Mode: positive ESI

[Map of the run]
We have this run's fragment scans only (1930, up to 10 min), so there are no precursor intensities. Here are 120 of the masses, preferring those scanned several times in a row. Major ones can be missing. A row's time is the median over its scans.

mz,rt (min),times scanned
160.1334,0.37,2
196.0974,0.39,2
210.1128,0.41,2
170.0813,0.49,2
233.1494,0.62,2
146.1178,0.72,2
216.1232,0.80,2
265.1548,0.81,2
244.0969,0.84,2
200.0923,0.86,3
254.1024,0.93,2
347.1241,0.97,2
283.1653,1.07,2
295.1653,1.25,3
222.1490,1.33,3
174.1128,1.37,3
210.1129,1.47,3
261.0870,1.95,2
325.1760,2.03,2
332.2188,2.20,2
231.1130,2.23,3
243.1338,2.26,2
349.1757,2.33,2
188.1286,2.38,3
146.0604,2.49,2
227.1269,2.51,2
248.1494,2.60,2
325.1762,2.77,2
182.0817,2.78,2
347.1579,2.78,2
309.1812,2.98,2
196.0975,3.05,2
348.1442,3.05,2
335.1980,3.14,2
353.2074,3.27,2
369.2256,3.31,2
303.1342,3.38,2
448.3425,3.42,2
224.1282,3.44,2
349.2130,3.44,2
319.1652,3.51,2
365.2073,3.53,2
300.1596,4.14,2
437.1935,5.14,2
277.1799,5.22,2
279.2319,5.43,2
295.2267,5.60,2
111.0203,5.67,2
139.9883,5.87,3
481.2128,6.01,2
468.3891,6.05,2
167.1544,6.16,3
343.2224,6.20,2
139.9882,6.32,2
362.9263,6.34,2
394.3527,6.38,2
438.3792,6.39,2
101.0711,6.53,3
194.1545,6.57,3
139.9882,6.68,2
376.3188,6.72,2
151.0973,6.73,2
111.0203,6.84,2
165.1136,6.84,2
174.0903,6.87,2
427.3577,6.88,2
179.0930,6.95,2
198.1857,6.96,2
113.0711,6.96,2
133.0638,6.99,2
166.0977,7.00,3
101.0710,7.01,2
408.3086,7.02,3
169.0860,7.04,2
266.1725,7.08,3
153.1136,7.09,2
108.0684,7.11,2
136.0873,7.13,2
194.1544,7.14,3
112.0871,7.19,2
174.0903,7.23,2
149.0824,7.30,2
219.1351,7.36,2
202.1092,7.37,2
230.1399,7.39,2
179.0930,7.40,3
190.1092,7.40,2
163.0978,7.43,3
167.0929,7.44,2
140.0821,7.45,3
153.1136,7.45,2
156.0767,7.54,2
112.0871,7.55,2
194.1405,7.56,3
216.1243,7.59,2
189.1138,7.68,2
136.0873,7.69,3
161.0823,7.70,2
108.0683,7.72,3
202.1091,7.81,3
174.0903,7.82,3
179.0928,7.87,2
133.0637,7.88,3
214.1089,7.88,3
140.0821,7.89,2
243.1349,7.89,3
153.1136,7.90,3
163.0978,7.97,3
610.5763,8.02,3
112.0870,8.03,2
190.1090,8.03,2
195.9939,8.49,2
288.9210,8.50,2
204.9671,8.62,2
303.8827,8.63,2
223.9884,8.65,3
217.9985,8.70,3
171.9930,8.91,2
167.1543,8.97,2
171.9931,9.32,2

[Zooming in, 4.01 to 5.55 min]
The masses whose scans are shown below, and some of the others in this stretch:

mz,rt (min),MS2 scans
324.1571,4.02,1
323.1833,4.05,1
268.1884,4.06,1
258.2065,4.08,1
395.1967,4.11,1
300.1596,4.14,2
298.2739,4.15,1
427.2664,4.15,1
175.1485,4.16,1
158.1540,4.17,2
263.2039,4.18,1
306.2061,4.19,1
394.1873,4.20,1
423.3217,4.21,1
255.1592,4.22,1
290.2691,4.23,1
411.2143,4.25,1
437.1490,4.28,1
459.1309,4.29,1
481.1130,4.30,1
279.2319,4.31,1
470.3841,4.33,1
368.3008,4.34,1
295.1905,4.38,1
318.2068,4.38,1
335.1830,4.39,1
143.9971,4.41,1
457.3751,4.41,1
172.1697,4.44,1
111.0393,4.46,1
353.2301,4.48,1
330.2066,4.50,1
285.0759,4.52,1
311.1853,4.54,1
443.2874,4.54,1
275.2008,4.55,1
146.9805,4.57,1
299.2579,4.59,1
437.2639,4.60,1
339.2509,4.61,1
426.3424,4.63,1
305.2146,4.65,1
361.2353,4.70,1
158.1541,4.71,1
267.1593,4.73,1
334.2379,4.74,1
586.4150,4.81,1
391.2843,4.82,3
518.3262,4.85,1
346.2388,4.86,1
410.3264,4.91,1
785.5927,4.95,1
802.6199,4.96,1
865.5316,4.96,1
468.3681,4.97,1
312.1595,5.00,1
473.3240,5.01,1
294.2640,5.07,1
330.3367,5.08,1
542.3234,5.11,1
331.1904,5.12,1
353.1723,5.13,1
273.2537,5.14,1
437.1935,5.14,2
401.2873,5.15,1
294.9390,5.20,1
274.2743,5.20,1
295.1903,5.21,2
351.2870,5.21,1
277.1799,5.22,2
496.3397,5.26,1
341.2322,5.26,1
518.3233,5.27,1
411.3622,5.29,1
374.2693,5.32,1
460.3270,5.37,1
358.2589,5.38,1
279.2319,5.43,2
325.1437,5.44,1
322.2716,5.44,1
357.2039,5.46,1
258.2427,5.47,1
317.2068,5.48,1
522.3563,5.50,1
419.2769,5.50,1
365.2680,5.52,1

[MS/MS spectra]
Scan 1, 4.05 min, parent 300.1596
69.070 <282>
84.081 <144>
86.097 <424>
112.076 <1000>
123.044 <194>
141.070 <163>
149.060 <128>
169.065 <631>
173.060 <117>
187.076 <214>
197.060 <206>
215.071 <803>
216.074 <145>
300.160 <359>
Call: Tentatively O=C(C=CC=CC=Cc1ccc(O)c(O)c1)N1CCCCC1 (C18H21NO3, [M+H]+).
Chance of each structure for C18H21NO3 [M+H]+: 0.55 O=C(C=CC=CC=Cc1ccc(O)c(O)c1)N1CCCCC1; 0.45 not listed
Annotated peaks: 300.160: C18H22NO3+ (precursor); 215.071: C13H11O3+; 197.060: C13H9O2+; 187.076: C12H11O2+; 173.060: C11H9O2+; 169.065: C12H9O+; 149.060: C9H9O2+; 141.070: C11H9+; 123.044: C7H7O2+; 112.076: C6H10NO+; 86.097: C5H12N+; 84.081: C5H10N+; 69.070: C5H9+

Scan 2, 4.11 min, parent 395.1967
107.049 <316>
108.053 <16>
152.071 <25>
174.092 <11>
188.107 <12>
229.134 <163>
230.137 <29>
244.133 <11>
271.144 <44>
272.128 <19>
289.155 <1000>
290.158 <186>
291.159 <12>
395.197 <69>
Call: Ion C23H27N2O4+, likely [M+H]+ of C23H26N2O4; structure open.
Annotated peaks: 395.197: C23H27N2O4+ (precursor); 289.155: C16H21N2O3+; 271.144: C16H19N2O2+; 229.134: C14H17N2O+; 107.049: C7H7O+

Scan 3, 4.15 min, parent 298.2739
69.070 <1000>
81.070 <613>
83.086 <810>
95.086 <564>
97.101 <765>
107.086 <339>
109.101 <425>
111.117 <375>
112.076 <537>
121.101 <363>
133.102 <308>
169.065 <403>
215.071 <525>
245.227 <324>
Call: The ion is C18H36NO2+.
Annotated peaks: 245.227: C18H29+; 133.102: C10H13+; 121.101: C9H13+; 112.076: C6H10NO+; 111.117: C8H15+; 109.101: C8H13+; 107.086: C8H11+; 97.101: C7H13+; 95.086: C7H11+; 83.086: C6H11+; 81.070: C6H9+; 69.070: C5H9+

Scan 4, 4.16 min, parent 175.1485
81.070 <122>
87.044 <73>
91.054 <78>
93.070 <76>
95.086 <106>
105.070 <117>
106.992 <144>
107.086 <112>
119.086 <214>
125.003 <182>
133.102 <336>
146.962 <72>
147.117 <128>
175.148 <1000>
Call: The ion is C13H19+. May be an in-source fragment.
Annotated peaks: 175.148: C13H19+ (precursor); 147.117: C11H15+; 133.102: C10H13+; 119.086: C9H11+; 107.086: C8H11+; 105.070: C8H9+; 95.086: C7H11+; 93.070: C7H9+; 91.054: C7H7+; 81.070: C6H9+

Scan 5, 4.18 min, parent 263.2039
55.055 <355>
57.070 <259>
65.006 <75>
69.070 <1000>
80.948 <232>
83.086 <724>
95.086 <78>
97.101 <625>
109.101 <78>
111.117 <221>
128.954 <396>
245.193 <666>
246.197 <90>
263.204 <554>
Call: Ion C14H31O2S+, likely [M+H]+ of C14H30O2S; structure open.
Annotated peaks: 263.204: C14H31O2S+ (precursor); 245.193: C14H29OS+; 111.117: C8H15+; 109.101: C8H13+; 97.101: C7H13+; 95.086: C7H11+; 83.086: C6H11+; 69.070: C5H9+; 65.006: CH5OS+; 57.070: C4H9+; 55.055: C4H7+

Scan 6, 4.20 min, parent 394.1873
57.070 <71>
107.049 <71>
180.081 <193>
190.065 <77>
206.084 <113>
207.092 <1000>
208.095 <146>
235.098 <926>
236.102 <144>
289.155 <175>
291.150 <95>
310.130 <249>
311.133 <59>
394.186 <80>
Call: Ion C21H24N5O3+, likely [M+H]+ of C21H23N5O3; structure open.
Chance of each structure for C21H23N5O3 [M+H]+: 0.49 CCCCC(=O)N(CC(=O)O)Cc1ccc(-c2ccccc2-c2nn[nH]n2)cc1; 0.04 CCCCC(=O)OCC(=O)NCc1ccc(-c2ccccc2-c2nn[nH]n2)cc1; 0.47 not listed
Annotated peaks: 394.186: C21H24N5O3+ (precursor); 310.130: C16H16N5O2+; 291.150: C19H19N2O+; 289.155: C16H21N2O3+; 235.098: C14H11N4+; 207.092: C14H11N2+; 206.084: C14H10N2+•; 190.065: C14H8N+; 180.081: C13H10N+; 107.049: C7H7O+; 57.070: C4H9+

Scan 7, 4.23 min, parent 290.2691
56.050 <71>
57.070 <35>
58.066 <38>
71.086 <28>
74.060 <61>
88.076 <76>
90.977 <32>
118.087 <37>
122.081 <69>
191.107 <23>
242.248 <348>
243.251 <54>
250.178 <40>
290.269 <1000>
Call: The ion is C16H36NO3+.
Chance of each structure for C16H32O3 [M+NH4]+: 0.08 16-hydroxypalmitic acid, O=C(O)CCCCCCCCCCCCCCCO; 0.03 hydroxyhexadecanoate, CCCCCCCCCCCCCCC(O)C(=O)O; 0.89 not listed
Annotated peaks: 290.269: C16H36NO3+ (precursor); 242.248: C15H32NO+; 122.081: C4H12NO3+; 118.087: C5H12NO2+; 88.076: C4H10NO+; 74.060: C3H8NO+; 71.086: C5H11+; 58.066: C3H8N+; 57.070: C4H9+; 56.050: C3H6N+

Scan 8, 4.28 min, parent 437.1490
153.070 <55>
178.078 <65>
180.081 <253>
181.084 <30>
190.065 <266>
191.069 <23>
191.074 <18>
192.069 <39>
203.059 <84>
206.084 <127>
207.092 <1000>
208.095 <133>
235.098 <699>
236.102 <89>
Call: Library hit: Losartan carboxylic acid; C22H21ClN6O2; [M+H]+; CCCCc1nc(Cl)c(C(=O)O)n1Cc1ccc(-c2ccccc2-c2nn[nH]n2)cc1.
Annotated peaks: 235.098: C14H11N4+; 207.092: C14H11N2+; 206.084: C14H10N2+•; 203.059: C8H12ClN2O2+; 190.065: C14H8N+; 180.081: C13H10N+; 153.070: C12H9+

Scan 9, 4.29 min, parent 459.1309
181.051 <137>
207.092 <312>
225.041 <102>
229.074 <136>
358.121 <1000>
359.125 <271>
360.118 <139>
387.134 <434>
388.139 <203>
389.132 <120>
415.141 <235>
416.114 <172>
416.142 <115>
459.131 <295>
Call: Appears at about the same time as scan 8, and the two masses fit one molecule, C22H21ClN6O2, as [M+H]+ there and [M+Na]+ here. Best structure, with high confidence: Losartan carboxylic acid, CCCCc1nc(Cl)c(C(=O)O)n1Cc1ccc(-c2ccccc2-c2nn[nH]n2)cc1 (C22H21ClN6O2, [M+Na]+).
Chance of each structure for C22H21ClN6O2 [M+Na]+: 0.99 Losartan carboxylic acid, CCCCc1nc(Cl)c(C(=O)O)n1Cc1ccc(-c2ccccc2-c2nn[nH]n2)cc1; 0.01 not listed
Annotated peaks: 459.131: C22H21ClN6NaO2+ (precursor); 415.141: C21H21ClN6Na+

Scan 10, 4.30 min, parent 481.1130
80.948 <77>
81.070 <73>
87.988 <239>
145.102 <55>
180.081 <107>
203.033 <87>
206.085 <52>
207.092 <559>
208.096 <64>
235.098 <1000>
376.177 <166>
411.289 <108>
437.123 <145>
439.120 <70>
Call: Elutes with scan 8, and the two masses fit one molecule, C22H21ClN6O2, as [M+H]+ there and [M+2Na-H]+ here. Going by this scan only: Mass differences fit CO2 to 437.123. Low-mass fragments fit 145.102 C11H13+, 81.070 C6H9+. No formula scored well. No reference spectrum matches.

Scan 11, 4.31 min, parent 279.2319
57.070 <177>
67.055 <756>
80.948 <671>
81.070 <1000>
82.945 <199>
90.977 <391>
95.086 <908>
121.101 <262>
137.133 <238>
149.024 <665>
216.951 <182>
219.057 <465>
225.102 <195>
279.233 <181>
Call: The ion is C18H31O2+. This scan alone may not settle the call.
Annotated peaks: 279.233: C18H31O2+ (precursor); 137.133: C10H17+; 121.101: C9H13+; 95.086: C7H11+; 81.070: C6H9+; 67.055: C5H7+; 57.070: C4H9+

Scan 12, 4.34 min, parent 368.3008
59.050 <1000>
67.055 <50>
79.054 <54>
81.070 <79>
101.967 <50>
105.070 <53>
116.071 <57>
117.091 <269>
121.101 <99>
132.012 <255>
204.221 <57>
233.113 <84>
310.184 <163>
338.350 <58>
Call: Ion C18H42NO6+, likely [M+NH4]+ of C18H38O6; structure open.
Chance of each structure for C18H38O6 [M+NH4]+: 0.19 CCCOC(C)COC(C)COC(C)COC(C)COC(C)CO; 0.14 CC(O)COC(C)COC(C)COC(C)COC(C)COC(C)C (in silico); 0.06 CC(C)OC(C)COC(C)COC(C)COC(C)COC(C)CO; 0.06 CCCOCC(C)OCC(C)OCC(C)OCC(C)OCC(C)O; 0.55 not listed
Annotated peaks: 121.101: C9H13+; 117.091: C6H13O2+; 105.070: C8H9+; 81.070: C6H9+; 79.054: C6H7+; 67.055: C5H7+; 59.050: C3H7O+

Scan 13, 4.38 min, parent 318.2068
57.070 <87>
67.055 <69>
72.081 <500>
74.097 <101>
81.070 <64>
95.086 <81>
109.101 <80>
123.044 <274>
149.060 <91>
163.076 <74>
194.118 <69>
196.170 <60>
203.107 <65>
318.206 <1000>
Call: The ion is C19H28NO3+.
Annotated peaks: 318.206: C19H28NO3+ (precursor); 203.107: C13H15O2+; 196.170: C12H22NO+; 194.118: C11H16NO2+; 163.076: C10H11O2+; 149.060: C9H9O2+; 123.044: C7H7O2+; 109.101: C8H13+; 95.086: C7H11+; 81.070: C6H9+; 74.097: C4H12N+; 72.081: C4H10N+; 67.055: C5H7+; 57.070: C4H9+

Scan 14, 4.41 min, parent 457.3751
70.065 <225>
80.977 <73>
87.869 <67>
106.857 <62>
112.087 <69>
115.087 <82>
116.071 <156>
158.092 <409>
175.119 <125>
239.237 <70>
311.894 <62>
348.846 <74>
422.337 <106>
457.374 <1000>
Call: Ion C24H49N4O4+, likely [M+H]+ of C24H48N4O4; structure open.
Chance of each structure for C24H48N4O4 [M+H]+: 0.19 CCCCCCCCCCCCCCCC(O)CC(=O)NC(CCCNC(=N)N)C(=O)O (in silico); 0.81 not listed
Annotated peaks: 457.374: C24H49N4O4+ (precursor); 422.337: C24H44N3O3+; 239.237: C16H31O+; 175.119: C6H15N4O2+; 158.092: C6H12N3O2+; 116.071: C5H10NO2+; 115.087: C5H11N2O+; 112.087: C5H10N3+; 70.065: C4H8N+

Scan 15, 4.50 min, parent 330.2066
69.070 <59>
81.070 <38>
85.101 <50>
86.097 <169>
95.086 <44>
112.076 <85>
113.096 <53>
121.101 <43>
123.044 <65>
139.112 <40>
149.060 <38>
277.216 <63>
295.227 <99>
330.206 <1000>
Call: Ion C20H28NO3+, likely [M+H]+ of C20H27NO3; structure open.
Chance of each structure for C20H27NO3 [M+H]+: 0.22 O=C(C=CCCCCC=Cc1ccc(O)c(O)c1)N1CCCCC1 (in silico); 0.78 not listed
Annotated peaks: 330.206: C20H28NO3+ (precursor); 149.060: C9H9O2+; 139.112: C9H15O+; 123.044: C7H7O2+; 121.101: C9H13+; 113.096: C7H13O+; 112.076: C6H10NO+; 95.086: C7H11+; 86.097: C5H12N+; 85.101: C6H13+; 81.070: C6H9+; 69.070: C5H9+

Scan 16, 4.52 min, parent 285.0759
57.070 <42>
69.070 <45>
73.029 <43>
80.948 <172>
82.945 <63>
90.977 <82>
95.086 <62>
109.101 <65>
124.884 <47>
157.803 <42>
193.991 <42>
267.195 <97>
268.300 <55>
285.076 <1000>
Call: Low-mass fragments fit 73.029 C3H5O2+, 69.070 C5H9+, 57.070 C4H9+. No formula scored well. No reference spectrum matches.

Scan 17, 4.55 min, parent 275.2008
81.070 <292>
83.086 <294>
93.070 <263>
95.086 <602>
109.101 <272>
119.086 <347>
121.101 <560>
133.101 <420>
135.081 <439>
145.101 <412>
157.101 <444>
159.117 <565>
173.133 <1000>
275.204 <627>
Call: The ion is C18H27O2+.
Annotated peaks: 275.204: C18H27O2+ (precursor); 173.133: C13H17+; 159.117: C12H15+; 157.101: C12H13+; 145.101: C11H13+; 135.081: C9H11O+; 133.101: C10H13+; 121.101: C9H13+; 119.086: C9H11+; 109.101: C8H13+; 95.086: C7H11+; 93.070: C7H9+; 83.086: C6H11+; 81.070: C6H9+

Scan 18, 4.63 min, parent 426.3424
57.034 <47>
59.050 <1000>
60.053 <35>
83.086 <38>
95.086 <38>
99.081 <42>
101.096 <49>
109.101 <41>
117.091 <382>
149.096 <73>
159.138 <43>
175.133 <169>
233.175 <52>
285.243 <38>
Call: Ion C21H48NO7+, likely [M+NH4]+ of C21H44O7; structure open.
Chance of each structure for C21H44O7 [M+NH4]+: 0.10 CC(O)COC(C)COC(C)COC(C)COC(C)COC(C)COC(C)C (in silico); 0.05 CC(C)OC(C)COC(C)COC(C)COC(C)COC(C)COC(C)CO; 0.85 not listed
Annotated peaks: 233.175: C12H25O4+; 175.133: C9H19O3+; 159.138: C9H19O2+; 149.096: C10H13O+; 117.091: C6H13O2+; 109.101: C8H13+; 101.096: C6H13O+; 99.081: C6H11O+; 59.050: C3H7O+; 57.034: C3H5O+

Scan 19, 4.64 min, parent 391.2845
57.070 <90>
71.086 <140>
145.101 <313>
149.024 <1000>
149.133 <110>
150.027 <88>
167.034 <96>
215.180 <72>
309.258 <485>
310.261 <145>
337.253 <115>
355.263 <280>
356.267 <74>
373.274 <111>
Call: The ion is C24H39O4+.
Annotated peaks: 373.274: C24H37O3+; 355.263: C24H35O2+; 337.253: C24H33O+; 309.258: C23H33+; 215.180: C16H23+; 167.034: C8H7O4+; 149.133: C11H17+; 149.024: C8H5O3+; 145.101: C11H13+; 71.086: C5H11+; 57.070: C4H9+

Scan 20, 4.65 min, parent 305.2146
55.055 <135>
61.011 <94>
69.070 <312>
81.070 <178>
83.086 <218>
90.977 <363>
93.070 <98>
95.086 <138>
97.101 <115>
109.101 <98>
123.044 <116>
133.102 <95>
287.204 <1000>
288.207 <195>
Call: Ion C16H33O3S+, likely [M+H]+ of C16H32O3S; structure open.
Annotated peaks: 287.204: C16H31O2S+; 133.102: C10H13+; 109.101: C8H13+; 97.101: C7H13+; 95.086: C7H11+; 93.070: C7H9+; 83.086: C6H11+; 81.070: C6H9+; 69.070: C5H9+; 61.011: C2H5S+; 55.055: C4H7+

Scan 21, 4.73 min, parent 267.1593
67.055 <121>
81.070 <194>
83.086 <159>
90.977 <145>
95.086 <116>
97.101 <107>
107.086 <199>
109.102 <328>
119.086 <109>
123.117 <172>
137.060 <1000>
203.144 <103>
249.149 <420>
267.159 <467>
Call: The ion is C15H23O4+.
Annotated peaks: 267.159: C15H23O4+ (precursor); 249.149: C15H21O3+; 203.144: C14H19O+; 137.060: C8H9O2+; 123.117: C9H15+; 119.086: C9H11+; 109.102: C8H13+; 107.086: C8H11+; 97.101: C7H13+; 95.086: C7H11+; 83.086: C6H11+; 81.070: C6H9+; 67.055: C5H7+

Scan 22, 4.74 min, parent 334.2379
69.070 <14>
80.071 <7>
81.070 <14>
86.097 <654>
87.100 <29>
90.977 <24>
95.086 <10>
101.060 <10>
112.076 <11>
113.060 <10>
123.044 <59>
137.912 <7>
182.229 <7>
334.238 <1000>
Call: Ion C20H32NO3+, likely [M+H]+ of C20H31NO3; structure open.
Chance of each structure for C20H31NO3 [M+H]+: 0.22 O=C(CCCCCCCCc1ccc(O)c(O)c1)N1CCCCC1 (in silico); 0.78 not listed
Annotated peaks: 334.238: C20H32NO3+ (precursor); 123.044: C7H7O2+; 86.097: C5H12N+

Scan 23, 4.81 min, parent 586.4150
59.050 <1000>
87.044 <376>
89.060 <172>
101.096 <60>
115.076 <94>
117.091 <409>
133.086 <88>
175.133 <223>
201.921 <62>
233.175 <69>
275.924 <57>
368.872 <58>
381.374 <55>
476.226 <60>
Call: Ion C28H60NO11+, likely [M+NH4]+ of C28H56O11; structure open.
Annotated peaks: 381.374: C25H49O2+; 233.175: C12H25O4+; 175.133: C9H19O3+; 133.086: C6H13O3+; 117.091: C6H13O2+; 115.076: C6H11O2+; 101.096: C6H13O+; 89.060: C4H9O2+; 87.044: C4H7O2+; 59.050: C3H7O+

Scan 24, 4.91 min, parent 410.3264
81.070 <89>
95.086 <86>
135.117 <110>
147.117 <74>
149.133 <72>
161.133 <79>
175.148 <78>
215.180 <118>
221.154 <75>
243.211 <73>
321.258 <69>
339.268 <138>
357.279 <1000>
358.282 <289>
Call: [M+NH4]+, C24H40O4, CC(CCC(=O)O)C1CCC2C3CCC4CC(O)CCC4(C)C3CC(O)C12C, Deoxycholic acid [level 2] The isomer ChenoDeoxyCholic acid (CC(CCC(=O)O)C1CCC2C3C(O)CC4CC(O)CCC4(C)C3CCC12C) fits about as well.
Annotated peaks: 357.279: C24H37O2+; 339.268: C24H35O+; 321.258: C24H33+; 221.154: C14H21O2+; 215.180: C16H23+; 175.148: C13H19+; 161.133: C12H17+; 149.133: C11H17+; 147.117: C11H15+; 135.117: C10H15+; 95.086: C7H11+; 81.070: C6H9+

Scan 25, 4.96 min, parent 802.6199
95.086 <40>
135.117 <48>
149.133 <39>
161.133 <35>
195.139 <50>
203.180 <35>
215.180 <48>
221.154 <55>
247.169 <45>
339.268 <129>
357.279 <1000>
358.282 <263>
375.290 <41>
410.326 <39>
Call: Comes out with scan 24, and together they fit one molecule, C24H40O4, as [M+NH4]+ there and [2M+NH4]+ here. The ion is then C48H84NO8+.
Annotated peaks: 375.290: C24H39O3+; 357.279: C24H37O2+; 339.268: C24H35O+; 247.169: C16H23O2+; 221.154: C14H21O2+; 215.180: C16H23+; 195.139: C12H19O2+; 135.117: C10H15+; 95.086: C7H11+

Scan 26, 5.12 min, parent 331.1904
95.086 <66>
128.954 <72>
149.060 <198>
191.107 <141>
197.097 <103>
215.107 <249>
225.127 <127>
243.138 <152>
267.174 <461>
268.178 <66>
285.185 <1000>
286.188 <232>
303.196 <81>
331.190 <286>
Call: Level 3: C20H26O4 | [M+H]+ | carnosol or isomer | O=C1OC2CC3C(C)(C)CCCC13c1c2cc(C(C)C)c(O)c1O.
Annotated peaks: 331.190: C20H27O4+ (precursor); 303.196: C19H27O3+; 285.185: C19H25O2+; 267.174: C19H23O+; 243.138: C16H19O2+; 225.127: C16H17O+; 215.107: C14H15O2+; 197.097: C14H13O+; 191.107: C12H15O2+

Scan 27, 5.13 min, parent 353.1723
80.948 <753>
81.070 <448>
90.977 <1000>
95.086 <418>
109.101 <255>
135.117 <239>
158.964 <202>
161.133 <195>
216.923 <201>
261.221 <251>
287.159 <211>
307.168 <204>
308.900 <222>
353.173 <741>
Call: Appears at about the same time as scan 26, and together they fit one molecule, C20H26O4, as [M+H]+ there and [M+Na]+ here. So this ion is probably C20H26NaO4+.

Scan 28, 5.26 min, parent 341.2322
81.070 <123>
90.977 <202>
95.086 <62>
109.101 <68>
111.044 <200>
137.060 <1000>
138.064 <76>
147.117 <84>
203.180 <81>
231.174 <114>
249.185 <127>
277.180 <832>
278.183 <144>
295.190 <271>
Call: Ion C19H33O5+, likely [M+H]+ of C19H32O5; structure open.
Chance of each structure for C19H32O5 [M+H]+: 0.26 COC(=O)CCCCCCCCCCC1(OC)OC(=O)C(C)=C1C; 0.03 CCOC(=O)CCCCCCCCCCC1(O)OC(=O)C(C)=C1C (in silico); 0.71 not listed
Annotated peaks: 295.190: C17H27O4+; 277.180: C17H25O3+; 249.185: C16H25O2+; 231.174: C16H23O+; 203.180: C15H23+; 147.117: C11H15+; 137.060: C8H9O2+; 111.044: C6H7O2+; 109.101: C8H13+; 95.086: C7H11+; 81.070: C6H9+

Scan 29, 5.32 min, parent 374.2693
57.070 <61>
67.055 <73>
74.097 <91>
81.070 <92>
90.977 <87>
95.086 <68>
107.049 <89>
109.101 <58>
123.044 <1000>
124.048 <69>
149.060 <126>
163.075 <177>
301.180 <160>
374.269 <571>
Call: The ion is C23H36NO3+.
Annotated peaks: 374.269: C23H36NO3+ (precursor); 301.180: C19H25O3+; 163.075: C10H11O2+; 149.060: C9H9O2+; 123.044: C7H7O2+; 109.101: C8H13+; 107.049: C7H7O+; 95.086: C7H11+; 81.070: C6H9+; 74.097: C4H12N+; 67.055: C5H7+; 57.070: C4H9+

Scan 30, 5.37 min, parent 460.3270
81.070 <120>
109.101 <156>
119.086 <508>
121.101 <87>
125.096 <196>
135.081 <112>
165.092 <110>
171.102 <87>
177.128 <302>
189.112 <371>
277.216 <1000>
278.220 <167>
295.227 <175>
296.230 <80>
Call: Low-mass fragments fit 171.102 C9H15O3+, 165.092 C10H13O2+, 135.081 C9H11O+, 125.096 C8H13O+, 121.101 C9H13+, 119.086 C9H11+, 109.101 C8H13+, 81.070 C6H9+. No formula scored well. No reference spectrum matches.

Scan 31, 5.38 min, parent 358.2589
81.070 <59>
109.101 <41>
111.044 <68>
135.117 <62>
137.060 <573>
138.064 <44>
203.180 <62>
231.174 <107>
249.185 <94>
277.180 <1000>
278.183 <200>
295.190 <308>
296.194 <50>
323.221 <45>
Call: Ion C19H36NO5+, likely [M+NH4]+ of C19H32O5; structure open.
Chance of each structure for C19H32O5 [M+NH4]+: 0.38 COC(=O)CCCCCCCCCCC1(OC)OC(=O)C(C)=C1C; 0.62 not listed
Annotated peaks: 323.221: C19H31O4+; 295.190: C17H27O4+; 277.180: C17H25O3+; 249.185: C16H25O2+; 231.174: C16H23O+; 137.060: C8H9O2+; 135.117: C10H15+; 111.044: C6H7O2+; 109.101: C8H13+; 81.070: C6H9+

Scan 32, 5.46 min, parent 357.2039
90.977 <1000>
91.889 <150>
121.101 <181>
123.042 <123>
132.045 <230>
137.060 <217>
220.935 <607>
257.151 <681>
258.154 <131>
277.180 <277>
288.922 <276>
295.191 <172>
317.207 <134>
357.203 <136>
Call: Best ion formula, uncertain: C20H30NaO4+. Much of the strong signal is not assigned to this ion.

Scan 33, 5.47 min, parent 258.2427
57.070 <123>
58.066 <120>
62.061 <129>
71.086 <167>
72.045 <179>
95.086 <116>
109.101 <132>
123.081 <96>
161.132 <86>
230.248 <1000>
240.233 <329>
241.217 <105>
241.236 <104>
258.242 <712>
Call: Ion C15H32NO2+, likely [M+H]+ of C15H31NO2; structure open.
Chance of each structure for C15H31NO2 [M+H]+: 0.20 CCCCCCCCCCCCN(C=O)CCO (in silico); 0.80 not listed
Annotated peaks: 258.242: C15H32NO2+ (precursor); 241.217: C15H29O2+; 240.233: C15H30NO+; 230.248: C14H32NO+; 123.081: C8H11O+; 109.101: C8H13+; 95.086: C7H11+; 72.045: C3H6NO+; 71.086: C5H11+; 62.061: C2H8NO+; 58.066: C3H8N+; 57.070: C4H9+

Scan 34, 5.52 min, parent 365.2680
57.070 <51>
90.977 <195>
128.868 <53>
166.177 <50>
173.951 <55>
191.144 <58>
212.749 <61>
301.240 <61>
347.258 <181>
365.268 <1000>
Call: Best ion formula, uncertain: C22H37O4+.

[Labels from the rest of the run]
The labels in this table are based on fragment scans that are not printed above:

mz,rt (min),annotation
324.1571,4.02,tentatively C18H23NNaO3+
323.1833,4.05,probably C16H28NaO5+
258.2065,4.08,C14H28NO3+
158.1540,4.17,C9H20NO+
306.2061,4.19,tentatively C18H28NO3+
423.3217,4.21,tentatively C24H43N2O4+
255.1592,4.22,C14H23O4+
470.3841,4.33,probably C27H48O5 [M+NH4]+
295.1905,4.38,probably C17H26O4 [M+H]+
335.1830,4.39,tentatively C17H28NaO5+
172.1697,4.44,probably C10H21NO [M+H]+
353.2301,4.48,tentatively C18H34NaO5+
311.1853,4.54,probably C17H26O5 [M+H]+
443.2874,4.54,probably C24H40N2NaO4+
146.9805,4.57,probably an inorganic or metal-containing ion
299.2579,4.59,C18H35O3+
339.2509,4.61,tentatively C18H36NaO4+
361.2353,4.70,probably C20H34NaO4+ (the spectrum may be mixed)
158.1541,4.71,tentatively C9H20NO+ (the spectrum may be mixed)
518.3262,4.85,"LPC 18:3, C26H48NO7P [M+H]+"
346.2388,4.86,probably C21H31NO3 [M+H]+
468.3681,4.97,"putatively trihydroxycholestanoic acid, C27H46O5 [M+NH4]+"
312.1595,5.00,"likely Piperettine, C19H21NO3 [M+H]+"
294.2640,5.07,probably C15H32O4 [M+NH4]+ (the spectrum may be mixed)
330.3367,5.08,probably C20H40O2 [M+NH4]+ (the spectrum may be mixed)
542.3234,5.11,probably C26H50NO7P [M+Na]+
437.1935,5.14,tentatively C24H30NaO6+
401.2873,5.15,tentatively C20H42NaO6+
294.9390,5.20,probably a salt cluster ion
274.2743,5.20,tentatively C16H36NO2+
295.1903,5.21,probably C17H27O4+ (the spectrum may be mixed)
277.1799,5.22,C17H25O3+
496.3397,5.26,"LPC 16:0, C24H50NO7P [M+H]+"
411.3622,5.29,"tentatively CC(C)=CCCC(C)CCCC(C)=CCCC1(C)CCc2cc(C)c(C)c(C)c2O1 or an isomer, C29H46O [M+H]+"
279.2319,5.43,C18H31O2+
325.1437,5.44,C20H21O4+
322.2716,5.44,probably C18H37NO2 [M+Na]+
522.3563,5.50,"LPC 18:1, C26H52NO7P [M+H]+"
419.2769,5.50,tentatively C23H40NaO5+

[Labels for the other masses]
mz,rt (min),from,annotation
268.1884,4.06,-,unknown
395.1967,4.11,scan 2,probably C23H26N2O4 [M+H]+
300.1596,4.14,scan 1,"tentatively O=C(C=CC=CC=Cc1ccc(O)c(O)c1)N1CCCCC1, C18H21NO3 [M+H]+"
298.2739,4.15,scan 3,C18H36NO2+
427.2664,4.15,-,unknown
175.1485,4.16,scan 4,C13H19+
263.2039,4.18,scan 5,probably C14H30O2S [M+H]+
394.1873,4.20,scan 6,probably C21H23N5O3 [M+H]+
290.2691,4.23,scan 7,C16H36NO3+
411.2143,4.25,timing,probably [M+NH4]+ of the molecule that gives 394.1873 (C21H23N5O3)
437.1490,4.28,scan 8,"putatively Losartan carboxylic acid, C22H21ClN6O2 [M+H]+"
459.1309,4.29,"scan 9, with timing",probably [M+Na]+ of the molecule that gives 437.1490 (putatively Losartan carboxylic acid)
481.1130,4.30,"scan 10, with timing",probably [M+2Na-H]+ of the molecule that gives 437.1490 (putatively Losartan carboxylic acid)
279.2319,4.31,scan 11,probably C18H31O2+
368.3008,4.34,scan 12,probably C18H38O6 [M+NH4]+
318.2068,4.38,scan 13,C19H28NO3+
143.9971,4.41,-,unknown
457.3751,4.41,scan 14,probably C24H48N4O4 [M+H]+
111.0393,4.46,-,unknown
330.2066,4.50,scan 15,probably C20H27NO3 [M+H]+
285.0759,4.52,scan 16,unknown
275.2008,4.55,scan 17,C18H27O2+
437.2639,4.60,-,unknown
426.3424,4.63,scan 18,probably C21H44O7 [M+NH4]+
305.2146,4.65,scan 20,probably C16H32O3S [M+H]+
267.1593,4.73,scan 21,C15H23O4+
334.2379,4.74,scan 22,probably C20H31NO3 [M+H]+
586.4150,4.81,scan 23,probably C28H56O11 [M+NH4]+
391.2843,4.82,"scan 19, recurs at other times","C24H39O4+ (perhaps background, or a peak's tail)"
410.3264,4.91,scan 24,"putatively Deoxycholic acid or an isomer, C24H40O4 [M+NH4]+"
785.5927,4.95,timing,probably [2M+H]+ of the molecule that gives 410.3264 (putatively Deoxycholic acid or an isomer)
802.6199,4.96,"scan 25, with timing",probably [2M+NH4]+ of the molecule that gives 410.3264 (putatively Deoxycholic acid or an isomer)
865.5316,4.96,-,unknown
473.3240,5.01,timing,probably [M+Na]+ of the molecule that gives 468.3681 (putatively trihydroxycholestanoic acid)
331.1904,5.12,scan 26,"tentatively carnosol or an isomer, C20H26O4 [M+H]+"
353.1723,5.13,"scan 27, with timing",probably [M+Na]+ of the molecule that gives 331.1904 (tentatively carnosol or an isomer)
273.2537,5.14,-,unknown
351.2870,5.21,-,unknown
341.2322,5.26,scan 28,probably C19H32O5 [M+H]+
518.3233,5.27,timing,probably [M+Na]+ of the molecule that gives 496.3397 (LPC 16:0)
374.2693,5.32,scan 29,C23H36NO3+
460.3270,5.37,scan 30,unknown
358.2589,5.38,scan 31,probably C19H32O5 [M+NH4]+
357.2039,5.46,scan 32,tentatively C20H30NaO4+ (the spectrum may be mixed)
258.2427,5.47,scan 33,probably C15H31NO2 [M+H]+
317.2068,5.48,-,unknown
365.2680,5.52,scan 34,tentatively C22H37O4+

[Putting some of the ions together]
- At 4.20 min, 2 masses probably come from one molecule, C21H23N5O3: 394.1873 [M+H]+ and 411.2143 [M+NH4]+.
- At 4.28 min, 3 masses probably come from one molecule, putatively Losartan carboxylic acid (C22H21ClN6O2): 437.1490 [M+H]+, 459.1309 [M+Na]+ and 481.1130 [M+2Na-H]+.
- At 4.91 min, 3 masses probably come from one molecule, putatively Deoxycholic acid or an isomer (C24H40O4): 410.3264 [M+NH4]+, 785.5927 [2M+H]+ and 802.6199 [2M+NH4]+.
- At 4.97 min, 2 masses probably come from one molecule, putatively trihydroxycholestanoic acid (C27H46O5): 468.3681 [M+NH4]+ and 473.3240 [M+Na]+.
- At 5.12 min, 2 masses probably come from one molecule, tentatively carnosol or an isomer (C20H26O4): 331.1904 [M+H]+ and 353.1723 [M+Na]+.
- At 5.26 min, 2 masses probably come from one molecule, LPC 16:0 (C24H50NO7P): 496.3397 [M+H]+ and 518.3233 [M+Na]+.